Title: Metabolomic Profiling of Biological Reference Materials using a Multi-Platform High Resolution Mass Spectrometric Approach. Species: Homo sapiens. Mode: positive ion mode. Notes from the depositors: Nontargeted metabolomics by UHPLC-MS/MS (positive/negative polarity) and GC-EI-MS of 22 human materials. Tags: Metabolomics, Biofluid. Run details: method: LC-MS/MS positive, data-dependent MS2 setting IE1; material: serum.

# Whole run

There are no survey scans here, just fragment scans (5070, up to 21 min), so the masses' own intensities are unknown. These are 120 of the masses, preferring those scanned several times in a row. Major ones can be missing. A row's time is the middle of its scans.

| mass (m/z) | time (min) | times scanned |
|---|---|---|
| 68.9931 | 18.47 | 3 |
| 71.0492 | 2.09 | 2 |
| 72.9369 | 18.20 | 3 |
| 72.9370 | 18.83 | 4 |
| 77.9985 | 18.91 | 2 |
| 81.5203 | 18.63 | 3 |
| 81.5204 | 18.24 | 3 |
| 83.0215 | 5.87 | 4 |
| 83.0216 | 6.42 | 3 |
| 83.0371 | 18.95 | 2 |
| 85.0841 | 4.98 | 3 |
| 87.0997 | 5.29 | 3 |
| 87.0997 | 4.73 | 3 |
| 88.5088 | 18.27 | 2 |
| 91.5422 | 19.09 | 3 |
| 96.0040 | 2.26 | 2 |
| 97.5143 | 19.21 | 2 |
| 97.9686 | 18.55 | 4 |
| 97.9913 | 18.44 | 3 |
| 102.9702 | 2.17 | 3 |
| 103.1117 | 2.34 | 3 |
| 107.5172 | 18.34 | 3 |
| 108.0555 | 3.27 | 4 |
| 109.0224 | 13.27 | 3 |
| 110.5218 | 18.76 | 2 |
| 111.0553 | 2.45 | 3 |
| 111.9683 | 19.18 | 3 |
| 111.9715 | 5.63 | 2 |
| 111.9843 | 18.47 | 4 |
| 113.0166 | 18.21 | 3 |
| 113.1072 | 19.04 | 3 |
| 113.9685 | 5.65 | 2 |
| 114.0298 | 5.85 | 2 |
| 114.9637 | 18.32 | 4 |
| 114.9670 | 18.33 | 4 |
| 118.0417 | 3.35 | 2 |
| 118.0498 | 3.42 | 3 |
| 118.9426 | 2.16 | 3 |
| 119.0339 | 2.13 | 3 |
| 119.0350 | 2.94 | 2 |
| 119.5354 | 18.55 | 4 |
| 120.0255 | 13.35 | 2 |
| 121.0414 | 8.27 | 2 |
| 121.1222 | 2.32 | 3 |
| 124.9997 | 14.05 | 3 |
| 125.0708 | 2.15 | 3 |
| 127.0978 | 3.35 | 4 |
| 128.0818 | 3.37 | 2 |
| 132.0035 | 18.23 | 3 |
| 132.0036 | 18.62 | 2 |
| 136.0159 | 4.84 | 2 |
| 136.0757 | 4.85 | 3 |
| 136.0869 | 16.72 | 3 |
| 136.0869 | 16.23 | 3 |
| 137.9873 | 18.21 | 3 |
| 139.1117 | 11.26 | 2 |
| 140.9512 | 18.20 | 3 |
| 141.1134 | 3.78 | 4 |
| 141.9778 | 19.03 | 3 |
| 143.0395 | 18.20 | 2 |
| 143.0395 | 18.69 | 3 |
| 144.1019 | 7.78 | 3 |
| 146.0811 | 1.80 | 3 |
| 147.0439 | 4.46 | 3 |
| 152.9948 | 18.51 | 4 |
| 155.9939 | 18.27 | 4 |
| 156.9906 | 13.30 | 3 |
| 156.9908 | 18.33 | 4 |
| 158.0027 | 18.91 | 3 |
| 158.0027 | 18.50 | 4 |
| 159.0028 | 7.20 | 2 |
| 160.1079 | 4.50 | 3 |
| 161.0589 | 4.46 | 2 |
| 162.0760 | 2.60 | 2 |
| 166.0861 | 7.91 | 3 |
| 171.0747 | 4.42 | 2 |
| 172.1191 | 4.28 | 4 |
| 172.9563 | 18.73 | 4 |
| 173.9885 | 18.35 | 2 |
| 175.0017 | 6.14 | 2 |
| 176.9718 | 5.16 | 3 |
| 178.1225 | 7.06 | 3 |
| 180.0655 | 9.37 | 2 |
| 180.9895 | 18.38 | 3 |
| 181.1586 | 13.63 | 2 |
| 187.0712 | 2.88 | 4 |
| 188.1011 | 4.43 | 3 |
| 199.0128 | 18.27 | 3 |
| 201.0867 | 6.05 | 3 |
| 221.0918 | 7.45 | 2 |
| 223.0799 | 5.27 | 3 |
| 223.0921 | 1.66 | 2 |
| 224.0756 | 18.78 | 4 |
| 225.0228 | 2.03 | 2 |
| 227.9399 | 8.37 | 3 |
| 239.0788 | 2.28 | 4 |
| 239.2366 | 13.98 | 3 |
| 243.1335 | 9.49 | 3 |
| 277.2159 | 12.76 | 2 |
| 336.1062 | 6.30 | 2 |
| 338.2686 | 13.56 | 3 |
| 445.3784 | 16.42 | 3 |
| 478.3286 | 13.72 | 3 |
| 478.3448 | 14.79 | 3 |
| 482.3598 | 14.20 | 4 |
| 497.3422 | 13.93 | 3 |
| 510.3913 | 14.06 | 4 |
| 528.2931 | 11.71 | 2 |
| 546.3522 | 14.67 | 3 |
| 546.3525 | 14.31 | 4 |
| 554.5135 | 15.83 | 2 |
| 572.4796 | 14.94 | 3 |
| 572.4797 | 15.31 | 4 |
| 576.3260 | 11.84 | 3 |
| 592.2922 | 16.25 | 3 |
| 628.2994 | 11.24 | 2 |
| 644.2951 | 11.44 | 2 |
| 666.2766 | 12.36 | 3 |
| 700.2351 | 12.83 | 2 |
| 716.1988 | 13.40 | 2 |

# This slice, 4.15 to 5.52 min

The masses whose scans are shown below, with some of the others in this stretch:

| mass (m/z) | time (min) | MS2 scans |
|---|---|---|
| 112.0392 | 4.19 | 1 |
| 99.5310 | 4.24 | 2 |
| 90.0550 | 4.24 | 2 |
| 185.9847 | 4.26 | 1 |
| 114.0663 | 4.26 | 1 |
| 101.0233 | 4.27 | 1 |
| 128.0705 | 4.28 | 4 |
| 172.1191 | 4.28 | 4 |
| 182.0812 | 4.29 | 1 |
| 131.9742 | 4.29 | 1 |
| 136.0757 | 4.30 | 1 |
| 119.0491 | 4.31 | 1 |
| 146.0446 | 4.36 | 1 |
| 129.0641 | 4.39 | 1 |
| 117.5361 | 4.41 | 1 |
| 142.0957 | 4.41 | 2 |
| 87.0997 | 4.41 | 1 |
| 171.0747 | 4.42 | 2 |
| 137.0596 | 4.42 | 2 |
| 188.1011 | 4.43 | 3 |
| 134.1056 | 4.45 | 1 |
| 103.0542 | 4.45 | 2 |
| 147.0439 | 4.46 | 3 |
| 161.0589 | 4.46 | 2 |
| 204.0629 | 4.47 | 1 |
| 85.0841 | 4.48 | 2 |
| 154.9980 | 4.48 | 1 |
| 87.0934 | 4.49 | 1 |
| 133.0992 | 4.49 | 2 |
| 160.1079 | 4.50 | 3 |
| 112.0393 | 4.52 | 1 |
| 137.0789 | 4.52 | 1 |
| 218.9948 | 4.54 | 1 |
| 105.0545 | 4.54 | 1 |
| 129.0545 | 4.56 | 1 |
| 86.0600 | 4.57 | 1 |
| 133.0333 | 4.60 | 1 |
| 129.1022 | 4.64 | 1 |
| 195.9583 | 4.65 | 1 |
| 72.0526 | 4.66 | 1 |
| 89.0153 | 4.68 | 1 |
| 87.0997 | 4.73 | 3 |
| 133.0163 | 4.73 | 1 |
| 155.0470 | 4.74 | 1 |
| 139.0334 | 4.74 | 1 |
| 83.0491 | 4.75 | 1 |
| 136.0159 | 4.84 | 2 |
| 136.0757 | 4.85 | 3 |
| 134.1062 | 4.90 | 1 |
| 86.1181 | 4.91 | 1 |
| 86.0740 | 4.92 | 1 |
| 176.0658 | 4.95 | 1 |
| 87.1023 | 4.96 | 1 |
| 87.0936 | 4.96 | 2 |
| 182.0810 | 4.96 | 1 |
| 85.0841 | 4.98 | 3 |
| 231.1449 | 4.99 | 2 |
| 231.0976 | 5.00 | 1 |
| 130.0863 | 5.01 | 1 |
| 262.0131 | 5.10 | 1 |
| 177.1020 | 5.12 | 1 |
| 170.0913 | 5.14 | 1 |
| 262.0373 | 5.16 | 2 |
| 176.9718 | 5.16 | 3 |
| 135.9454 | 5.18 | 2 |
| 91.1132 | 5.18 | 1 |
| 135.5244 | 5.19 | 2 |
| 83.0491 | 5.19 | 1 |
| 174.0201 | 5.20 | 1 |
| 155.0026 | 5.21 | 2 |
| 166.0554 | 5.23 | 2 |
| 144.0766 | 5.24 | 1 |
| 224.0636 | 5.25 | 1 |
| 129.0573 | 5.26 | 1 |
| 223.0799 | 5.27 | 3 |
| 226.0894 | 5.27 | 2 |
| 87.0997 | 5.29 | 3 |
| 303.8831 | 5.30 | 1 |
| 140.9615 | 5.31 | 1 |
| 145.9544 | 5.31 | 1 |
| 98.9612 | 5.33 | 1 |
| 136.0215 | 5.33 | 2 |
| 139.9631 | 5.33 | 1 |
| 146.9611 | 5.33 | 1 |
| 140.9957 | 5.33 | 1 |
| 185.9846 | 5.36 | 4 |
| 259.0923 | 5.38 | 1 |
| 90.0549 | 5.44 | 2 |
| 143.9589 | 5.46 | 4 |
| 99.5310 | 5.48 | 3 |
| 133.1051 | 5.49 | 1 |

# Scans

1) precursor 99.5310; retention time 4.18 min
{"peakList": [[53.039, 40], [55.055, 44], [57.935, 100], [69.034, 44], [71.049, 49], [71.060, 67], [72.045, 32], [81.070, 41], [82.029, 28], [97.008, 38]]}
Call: No formula scored well. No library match.

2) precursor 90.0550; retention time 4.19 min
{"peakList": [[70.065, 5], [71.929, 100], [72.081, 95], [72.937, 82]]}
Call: Ion formula probably C3H8NO2+. Much of the strong signal is not assigned to this ion.

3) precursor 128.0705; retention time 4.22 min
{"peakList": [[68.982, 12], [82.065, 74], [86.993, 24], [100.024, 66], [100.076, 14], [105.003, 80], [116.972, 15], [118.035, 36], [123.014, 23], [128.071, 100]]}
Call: Ion formula probably C6H10NO2+.

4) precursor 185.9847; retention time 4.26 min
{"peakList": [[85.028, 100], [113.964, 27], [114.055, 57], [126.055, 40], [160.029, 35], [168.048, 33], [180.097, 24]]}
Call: Likely iron adduct ion: FeC5H8NO3+. This scan alone may not settle the call.

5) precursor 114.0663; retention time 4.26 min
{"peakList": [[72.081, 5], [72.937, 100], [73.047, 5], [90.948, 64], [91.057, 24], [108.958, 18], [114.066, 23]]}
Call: Ion formula C4H8N3O+; adduct and structure open. This scan alone may not settle the call. Much of the strong signal is not assigned to this ion.

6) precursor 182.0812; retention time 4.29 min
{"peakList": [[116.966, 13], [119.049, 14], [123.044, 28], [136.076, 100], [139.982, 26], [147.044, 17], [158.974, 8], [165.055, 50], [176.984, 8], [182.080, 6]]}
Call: Level 2: Tyrosine | C9H11NO3 | [M+H]+ | NC(Cc1ccc(O)cc1)C(=O)O. Belongs to Organic acids and derivatives > Carboxylic acids and derivatives.
Peak assignments:
  182.080 = C9H12NO3+ (precursor)
  165.055 = C9H9O3+ (NH3 lost)
  147.044 = C9H7O2+ (H2O + NH3 lost)
  136.076 = C8H10NO+ (CH2O2 lost)
  123.044 = C7H7O2+ (C2H5NO lost)
  119.049 = C8H7O+ (CH5NO2 lost)

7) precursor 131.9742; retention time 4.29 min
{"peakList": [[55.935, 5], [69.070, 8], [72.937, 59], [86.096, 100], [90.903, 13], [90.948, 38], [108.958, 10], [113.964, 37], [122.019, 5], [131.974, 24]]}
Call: Likely iron adduct ion: FeC2H6NO2+.

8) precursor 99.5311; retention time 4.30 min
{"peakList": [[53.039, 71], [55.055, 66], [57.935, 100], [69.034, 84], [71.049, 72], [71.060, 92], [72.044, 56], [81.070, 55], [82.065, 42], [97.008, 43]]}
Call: No formula scored well. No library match.

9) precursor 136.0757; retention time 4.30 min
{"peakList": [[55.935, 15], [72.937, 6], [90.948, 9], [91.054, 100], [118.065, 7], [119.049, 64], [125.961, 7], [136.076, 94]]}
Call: Ion formula C8H10NO+; adduct and structure open. Possibly formed in the source.
Peak assignments:
  136.076 = C8H10NO+ (precursor)
  119.049 = C8H7O+ (NH3 lost)
  118.065 = C8H8N+ (H2O lost)
  91.054 = C7H7+ (CH3NO lost)

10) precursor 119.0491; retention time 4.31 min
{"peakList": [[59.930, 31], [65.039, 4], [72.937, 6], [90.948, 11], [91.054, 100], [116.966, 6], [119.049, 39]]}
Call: Ion formula C8H7O+; adduct and structure open. Possibly formed in the source.
Peak assignments:
  119.049 = C8H7O+ (precursor)
  91.054 = C7H7+ (CO lost)
  65.039 = C5H5+ (C3H2O lost)

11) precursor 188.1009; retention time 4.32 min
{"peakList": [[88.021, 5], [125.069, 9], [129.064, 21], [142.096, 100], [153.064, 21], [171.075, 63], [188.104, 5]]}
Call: Precursor loses NH3 to 171.075, H2O + NH3 to 153.064, CH2O2 to 142.096. No formula scored well. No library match.

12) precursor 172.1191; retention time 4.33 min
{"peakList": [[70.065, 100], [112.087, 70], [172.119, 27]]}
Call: Likely formula C6H13N5O ([M+H]+, ion C6H14N5O+).
Peak assignments:
  172.119 = C6H14N5O+ (precursor)
  112.087 = C5H10N3+ (CH4N2O lost)
  70.065 = C4H8N+

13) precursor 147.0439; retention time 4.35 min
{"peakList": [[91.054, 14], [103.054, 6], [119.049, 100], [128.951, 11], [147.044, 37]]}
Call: Ion formula C9H7O2+; adduct and structure open. Possibly formed in the source.
Peak assignments:
  147.044 = C9H7O2+ (precursor)
  119.049 = C8H7O+ (CO lost)
  103.054 = C8H7+ (CO2 lost)
  91.054 = C7H7+ (C2O2 lost)

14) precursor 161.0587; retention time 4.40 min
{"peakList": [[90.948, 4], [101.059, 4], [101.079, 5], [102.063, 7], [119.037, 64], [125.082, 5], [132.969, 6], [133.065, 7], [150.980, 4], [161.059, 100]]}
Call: Precursor loses CO to 133.065. Fragments with one fitting formula: 125.082 C5H9N4+. No formula scored well. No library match.

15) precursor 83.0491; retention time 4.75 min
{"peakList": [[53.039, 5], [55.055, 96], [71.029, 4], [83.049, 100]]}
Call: Ion formula C5H7O+; adduct and structure open.
Peak assignments:
  83.049 = C5H7O+ (precursor)
  55.055 = C4H7+ (CO lost)
  53.039 = C4H5+ (CH2O lost)

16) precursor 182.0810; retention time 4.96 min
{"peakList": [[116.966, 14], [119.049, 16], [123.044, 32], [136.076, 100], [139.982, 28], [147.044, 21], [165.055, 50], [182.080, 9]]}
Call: [M+H]+, C9H11NO3, NC(Cc1ccc(O)cc1)C(=O)O, Tyrosine [level 2]. (Organic acids and derivatives / Carboxylic acids and derivatives).
Peak assignments:
  182.080 = C9H12NO3+ (precursor)
  165.055 = C9H9O3+ (NH3 lost)
  147.044 = C9H7O2+ (H2O + NH3 lost)
  136.076 = C8H10NO+ (CH2O2 lost)
  123.044 = C7H7O2+ (C2H5NO lost)
  119.049 = C8H7O+ (CH5NO2 lost)

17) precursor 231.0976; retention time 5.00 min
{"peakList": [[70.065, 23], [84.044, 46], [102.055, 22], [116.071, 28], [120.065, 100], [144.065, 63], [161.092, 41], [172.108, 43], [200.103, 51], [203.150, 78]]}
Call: Ion formula C9H15N2O5+; adduct and structure open. Likely class: Carboxylic acids and derivatives.
Ranked candidates:
  10% CC(O)C(NC(=O)C1CCC(=O)N1)C(=O)O as [M+H]+
  4% Glu-Thr, CC(O)C(NC(=O)C(N)CCC(=O)O)C(=O)O as [M+H-H2O]+
  86% other
Peak assignments:
  161.092 = C6H13N2O3+ (C3H2O2 lost)
  144.065 = C6H10NO3+ (C3H5NO2 lost)
  120.065 = C4H10NO3+
  116.071 = C5H10NO2+
  102.055 = C4H8NO2+
  84.044 = C4H6NO+
  70.065 = C4H8N+

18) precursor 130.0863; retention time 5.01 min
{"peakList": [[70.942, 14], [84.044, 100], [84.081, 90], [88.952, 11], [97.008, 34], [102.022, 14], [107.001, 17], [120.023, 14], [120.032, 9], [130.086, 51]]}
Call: Ion formula C6H12NO2+; adduct and structure open. Likely class: Carboxylic acids and derivatives.
Peak assignments:
  130.086 = C6H12NO2+ (precursor)
  84.081 = C5H10N+ (CH2O2 lost)
  84.044 = C4H6NO+ (C2H6O lost)

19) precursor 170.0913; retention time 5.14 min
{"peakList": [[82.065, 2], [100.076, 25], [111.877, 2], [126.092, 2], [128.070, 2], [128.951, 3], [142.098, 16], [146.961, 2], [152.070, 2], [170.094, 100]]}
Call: Likely formula C7H11N3O2 ([M+H]+, ion C7H12N3O2+).
Peak assignments:
  170.094 = C7H12N3O2+ (precursor)
  142.098 = C6H12N3O+ (CO lost)
  128.070 = C6H10NO2+ (CH2N2 lost)
  100.076 = C5H10NO+ (C2H2N2O lost)
  82.065 = C5H8N+ (C2H4N2O2 lost)

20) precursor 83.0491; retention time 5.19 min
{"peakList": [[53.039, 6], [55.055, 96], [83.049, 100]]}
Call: Likely formula C5H6O ([M+H]+, ion C5H7O+).
Ranked candidates for C5H6O [M+H]+:
  13% 1-methylcycloprop-2-ene-1-carbaldehyde, CC1(C=O)C=C1
  11% 3-methylcyclopropene-1-carbaldehyde, CC1C=C1C=O
  4% 3-oxabicyclo[3.1.0]hex-1(5)-ene, C1OCC2=C1C2
  3% 2-Methylfuran, Cc1ccco1
  69% other
Peak assignments:
  83.049 = C5H7O+ (precursor)
  55.055 = C4H7+ (CO lost)
  53.039 = C4H5+ (CH2O lost)

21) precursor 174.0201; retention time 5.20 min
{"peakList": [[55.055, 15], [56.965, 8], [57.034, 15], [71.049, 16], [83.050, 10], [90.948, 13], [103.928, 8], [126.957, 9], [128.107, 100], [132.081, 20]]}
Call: No formula scored well. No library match.

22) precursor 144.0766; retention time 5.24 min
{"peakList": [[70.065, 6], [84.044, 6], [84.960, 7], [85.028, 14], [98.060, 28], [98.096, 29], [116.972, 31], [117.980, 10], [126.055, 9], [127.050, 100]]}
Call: Ion formula C5H10N3O2+; adduct and structure open.
Peak assignments:
  127.050 = C5H7N2O2+ (NH3 lost)
  85.028 = C4H5O2+ (CH5N3 lost)
  84.044 = C4H6NO+ (CH4N2O lost)
  70.065 = C4H8N+ (CH2N2O2 lost)

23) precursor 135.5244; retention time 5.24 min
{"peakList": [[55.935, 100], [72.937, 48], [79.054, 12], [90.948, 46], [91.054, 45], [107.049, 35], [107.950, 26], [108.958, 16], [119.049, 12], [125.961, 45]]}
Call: Likely inorganic or metal-containing ion.

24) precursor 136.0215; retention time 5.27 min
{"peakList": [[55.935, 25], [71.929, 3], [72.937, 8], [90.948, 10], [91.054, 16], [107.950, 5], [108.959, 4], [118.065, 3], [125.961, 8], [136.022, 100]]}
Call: Likely inorganic or metal-containing ion.

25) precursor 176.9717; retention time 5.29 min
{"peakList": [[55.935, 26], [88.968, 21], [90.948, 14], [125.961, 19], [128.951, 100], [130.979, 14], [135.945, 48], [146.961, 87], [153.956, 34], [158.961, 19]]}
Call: Likely inorganic or metal-containing ion.

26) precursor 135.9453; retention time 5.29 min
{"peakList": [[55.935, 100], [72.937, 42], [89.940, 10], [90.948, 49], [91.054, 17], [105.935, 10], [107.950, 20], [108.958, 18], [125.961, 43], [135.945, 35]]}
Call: Likely inorganic or metal-containing ion.

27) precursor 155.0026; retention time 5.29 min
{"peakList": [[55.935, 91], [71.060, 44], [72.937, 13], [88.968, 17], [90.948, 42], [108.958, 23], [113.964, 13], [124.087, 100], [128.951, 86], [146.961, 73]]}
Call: Likely inorganic or metal-containing ion.

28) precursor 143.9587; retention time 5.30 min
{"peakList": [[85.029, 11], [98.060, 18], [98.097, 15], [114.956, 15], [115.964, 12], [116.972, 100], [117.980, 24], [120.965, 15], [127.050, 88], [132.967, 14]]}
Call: Likely inorganic or metal-containing ion.

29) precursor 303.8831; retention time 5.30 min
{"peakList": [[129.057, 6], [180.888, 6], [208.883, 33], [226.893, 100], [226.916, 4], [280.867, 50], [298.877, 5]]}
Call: Likely inorganic or metal-containing ion.

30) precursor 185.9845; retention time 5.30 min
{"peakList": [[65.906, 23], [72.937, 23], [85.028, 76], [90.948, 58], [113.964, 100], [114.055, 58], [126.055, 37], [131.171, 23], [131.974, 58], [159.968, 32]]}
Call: Likely iron adduct ion: FeC5H8NO3+.

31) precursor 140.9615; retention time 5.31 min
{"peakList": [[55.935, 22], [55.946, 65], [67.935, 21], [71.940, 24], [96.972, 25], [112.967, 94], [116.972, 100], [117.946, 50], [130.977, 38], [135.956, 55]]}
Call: Likely inorganic or metal-containing ion.

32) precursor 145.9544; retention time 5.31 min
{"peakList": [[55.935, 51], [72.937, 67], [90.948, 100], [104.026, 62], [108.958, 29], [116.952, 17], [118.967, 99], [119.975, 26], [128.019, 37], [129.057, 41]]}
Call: Likely inorganic or metal-containing ion.

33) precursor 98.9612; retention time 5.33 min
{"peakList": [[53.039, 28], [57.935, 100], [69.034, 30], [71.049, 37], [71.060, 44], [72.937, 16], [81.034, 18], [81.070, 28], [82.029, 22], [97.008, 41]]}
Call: No formula scored well. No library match.

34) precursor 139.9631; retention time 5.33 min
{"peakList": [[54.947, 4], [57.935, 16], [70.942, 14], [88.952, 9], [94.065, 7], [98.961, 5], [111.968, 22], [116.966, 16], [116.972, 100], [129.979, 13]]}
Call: Likely inorganic or metal-containing ion.

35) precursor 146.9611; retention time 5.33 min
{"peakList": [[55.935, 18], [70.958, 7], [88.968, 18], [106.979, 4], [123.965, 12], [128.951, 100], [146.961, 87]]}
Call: Likely inorganic or metal-containing ion.

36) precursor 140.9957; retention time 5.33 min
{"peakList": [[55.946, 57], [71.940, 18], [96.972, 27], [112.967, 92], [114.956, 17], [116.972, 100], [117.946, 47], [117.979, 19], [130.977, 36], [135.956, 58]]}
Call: Likely inorganic or metal-containing ion.

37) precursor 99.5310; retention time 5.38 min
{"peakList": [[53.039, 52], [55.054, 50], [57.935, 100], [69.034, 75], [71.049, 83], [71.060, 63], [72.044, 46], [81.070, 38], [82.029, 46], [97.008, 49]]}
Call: No formula scored well. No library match.

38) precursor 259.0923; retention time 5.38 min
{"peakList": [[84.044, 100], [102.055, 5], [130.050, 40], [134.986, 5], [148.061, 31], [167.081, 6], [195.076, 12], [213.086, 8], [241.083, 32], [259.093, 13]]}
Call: [M+H-H2O]+ of C10H16N2O7; a weak lead is Glu-glu, NC(CCC(=O)O)C(=O)NC(CCC(=O)O)C(=O)O or something close to it. Likely class: Carboxylic acids and derivatives.
Peak assignments:
  259.093 = C10H15N2O6+ (precursor)
  241.083 = C10H13N2O5+ (H2O lost)
  213.086 = C9H13N2O4+ (CH2O2 lost)
  195.076 = C9H11N2O3+ (CH2O2 + H2O lost)
  167.081 = C8H11N2O2+ (C2H4O4 lost)
  148.061 = C5H10NO4+
  130.050 = C5H8NO3+
  102.055 = C4H8NO2+
  84.044 = C4H6NO+

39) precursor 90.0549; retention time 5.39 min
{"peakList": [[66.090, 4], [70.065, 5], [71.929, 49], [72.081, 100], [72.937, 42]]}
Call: Ion formula probably C3H8NO2+. Much of the strong signal is not assigned to this ion.

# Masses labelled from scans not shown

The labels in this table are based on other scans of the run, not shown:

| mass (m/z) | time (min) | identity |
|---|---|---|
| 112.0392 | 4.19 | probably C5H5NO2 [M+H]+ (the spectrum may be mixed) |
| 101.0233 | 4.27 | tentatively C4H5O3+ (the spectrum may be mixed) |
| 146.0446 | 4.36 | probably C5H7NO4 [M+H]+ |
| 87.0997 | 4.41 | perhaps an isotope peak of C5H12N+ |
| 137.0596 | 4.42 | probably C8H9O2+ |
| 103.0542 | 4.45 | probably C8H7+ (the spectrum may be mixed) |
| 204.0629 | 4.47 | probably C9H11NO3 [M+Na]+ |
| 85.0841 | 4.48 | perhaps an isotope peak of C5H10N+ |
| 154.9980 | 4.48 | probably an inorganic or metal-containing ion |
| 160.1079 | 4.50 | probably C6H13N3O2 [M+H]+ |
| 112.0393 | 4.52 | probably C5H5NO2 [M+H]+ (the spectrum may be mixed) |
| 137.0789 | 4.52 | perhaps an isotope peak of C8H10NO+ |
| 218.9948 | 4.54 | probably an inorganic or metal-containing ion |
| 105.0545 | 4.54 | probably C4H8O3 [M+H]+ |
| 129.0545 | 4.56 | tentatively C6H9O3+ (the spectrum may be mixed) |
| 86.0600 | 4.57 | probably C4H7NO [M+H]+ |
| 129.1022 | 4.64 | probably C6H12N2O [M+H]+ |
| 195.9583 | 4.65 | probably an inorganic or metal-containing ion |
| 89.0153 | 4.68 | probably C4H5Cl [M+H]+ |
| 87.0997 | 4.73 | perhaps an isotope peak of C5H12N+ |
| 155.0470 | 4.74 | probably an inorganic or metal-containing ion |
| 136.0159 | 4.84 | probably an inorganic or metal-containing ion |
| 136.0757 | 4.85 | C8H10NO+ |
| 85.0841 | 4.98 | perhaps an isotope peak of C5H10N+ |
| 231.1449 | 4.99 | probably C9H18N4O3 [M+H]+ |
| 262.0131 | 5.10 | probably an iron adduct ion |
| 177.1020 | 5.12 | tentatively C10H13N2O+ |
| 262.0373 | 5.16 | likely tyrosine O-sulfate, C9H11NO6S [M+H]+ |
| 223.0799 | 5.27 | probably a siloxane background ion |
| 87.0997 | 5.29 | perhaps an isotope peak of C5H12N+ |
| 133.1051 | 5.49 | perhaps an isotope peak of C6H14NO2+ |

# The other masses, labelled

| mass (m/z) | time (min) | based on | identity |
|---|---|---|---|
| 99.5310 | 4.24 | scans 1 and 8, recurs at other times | unknown (perhaps background, or a peak's tail) |
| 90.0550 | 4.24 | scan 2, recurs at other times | tentatively C3H8NO2+ (the spectrum may be mixed) (perhaps background, or a peak's tail) |
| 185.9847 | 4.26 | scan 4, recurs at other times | probably an iron adduct ion (perhaps background, or a peak's tail) |
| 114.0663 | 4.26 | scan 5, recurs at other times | probably C4H8N3O+ (the spectrum may be mixed) (perhaps background, or a peak's tail) |
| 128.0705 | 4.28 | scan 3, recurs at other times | tentatively C6H10NO2+ (perhaps background, or a peak's tail) |
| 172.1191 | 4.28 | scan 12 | probably C6H13N5O [M+H]+ |
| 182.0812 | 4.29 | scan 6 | putatively Tyrosine, C9H11NO3 [M+H]+ |
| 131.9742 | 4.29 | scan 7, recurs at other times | probably an iron adduct ion (perhaps background, or a peak's tail) |
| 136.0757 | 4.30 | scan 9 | C8H10NO+ |
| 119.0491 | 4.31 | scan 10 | C8H7O+ |
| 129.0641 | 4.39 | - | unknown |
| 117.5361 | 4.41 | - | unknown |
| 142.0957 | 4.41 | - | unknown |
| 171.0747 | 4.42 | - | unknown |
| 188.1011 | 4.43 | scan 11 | unknown |
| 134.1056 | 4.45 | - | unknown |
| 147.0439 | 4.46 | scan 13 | C9H7O2+ |
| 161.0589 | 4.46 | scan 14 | unknown |
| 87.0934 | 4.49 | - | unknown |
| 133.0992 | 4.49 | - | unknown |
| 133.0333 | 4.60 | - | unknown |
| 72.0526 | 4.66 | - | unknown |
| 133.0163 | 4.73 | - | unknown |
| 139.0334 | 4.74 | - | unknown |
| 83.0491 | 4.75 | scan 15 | C5H7O+ |
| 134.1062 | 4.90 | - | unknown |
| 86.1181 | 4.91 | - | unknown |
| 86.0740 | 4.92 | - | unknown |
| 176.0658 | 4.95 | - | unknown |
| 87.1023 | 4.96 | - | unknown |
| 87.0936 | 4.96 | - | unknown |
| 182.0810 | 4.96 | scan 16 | putatively Tyrosine, C9H11NO3 [M+H]+ |
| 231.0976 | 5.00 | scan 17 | C9H15N2O5+ |
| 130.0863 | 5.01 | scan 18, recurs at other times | C6H12NO2+ (perhaps background, or a peak's tail) |
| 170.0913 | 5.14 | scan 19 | probably C7H11N3O2 [M+H]+ |
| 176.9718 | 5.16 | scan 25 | probably an inorganic or metal-containing ion |
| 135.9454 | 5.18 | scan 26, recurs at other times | probably an inorganic or metal-containing ion (perhaps background, or a peak's tail) |
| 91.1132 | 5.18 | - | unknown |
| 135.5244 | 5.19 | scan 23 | probably an inorganic or metal-containing ion |
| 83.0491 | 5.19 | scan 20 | probably C5H6O [M+H]+ |
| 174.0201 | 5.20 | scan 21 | unknown |
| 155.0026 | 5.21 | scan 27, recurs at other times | probably an inorganic or metal-containing ion (perhaps background, or a peak's tail) |
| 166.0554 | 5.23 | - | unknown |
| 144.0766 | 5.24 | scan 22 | C5H10N3O2+ |
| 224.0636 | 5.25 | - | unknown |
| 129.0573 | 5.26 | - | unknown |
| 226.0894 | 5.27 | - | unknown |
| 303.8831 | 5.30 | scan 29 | probably an inorganic or metal-containing ion |
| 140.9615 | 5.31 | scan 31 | probably an inorganic or metal-containing ion |
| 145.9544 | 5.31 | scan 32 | probably an inorganic or metal-containing ion |
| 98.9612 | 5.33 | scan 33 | unknown |
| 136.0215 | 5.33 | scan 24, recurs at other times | probably an inorganic or metal-containing ion (perhaps background, or a peak's tail) |
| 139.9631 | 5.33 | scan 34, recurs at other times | probably an inorganic or metal-containing ion (perhaps background, or a peak's tail) |
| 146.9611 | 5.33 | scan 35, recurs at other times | probably an inorganic or metal-containing ion (perhaps background, or a peak's tail) |
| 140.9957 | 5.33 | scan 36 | probably an inorganic or metal-containing ion |
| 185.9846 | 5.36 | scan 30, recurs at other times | probably an iron adduct ion (perhaps background, or a peak's tail) |
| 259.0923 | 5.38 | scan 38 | tentatively Glu-glu or an isomer, C10H16N2O7 [M+H-H2O]+ |
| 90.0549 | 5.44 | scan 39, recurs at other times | tentatively C3H8NO2+ (the spectrum may be mixed) (perhaps background, or a peak's tail) |
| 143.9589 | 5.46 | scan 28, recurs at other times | probably an inorganic or metal-containing ion (perhaps background, or a peak's tail) |
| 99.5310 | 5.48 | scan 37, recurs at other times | unknown (perhaps background, or a peak's tail) |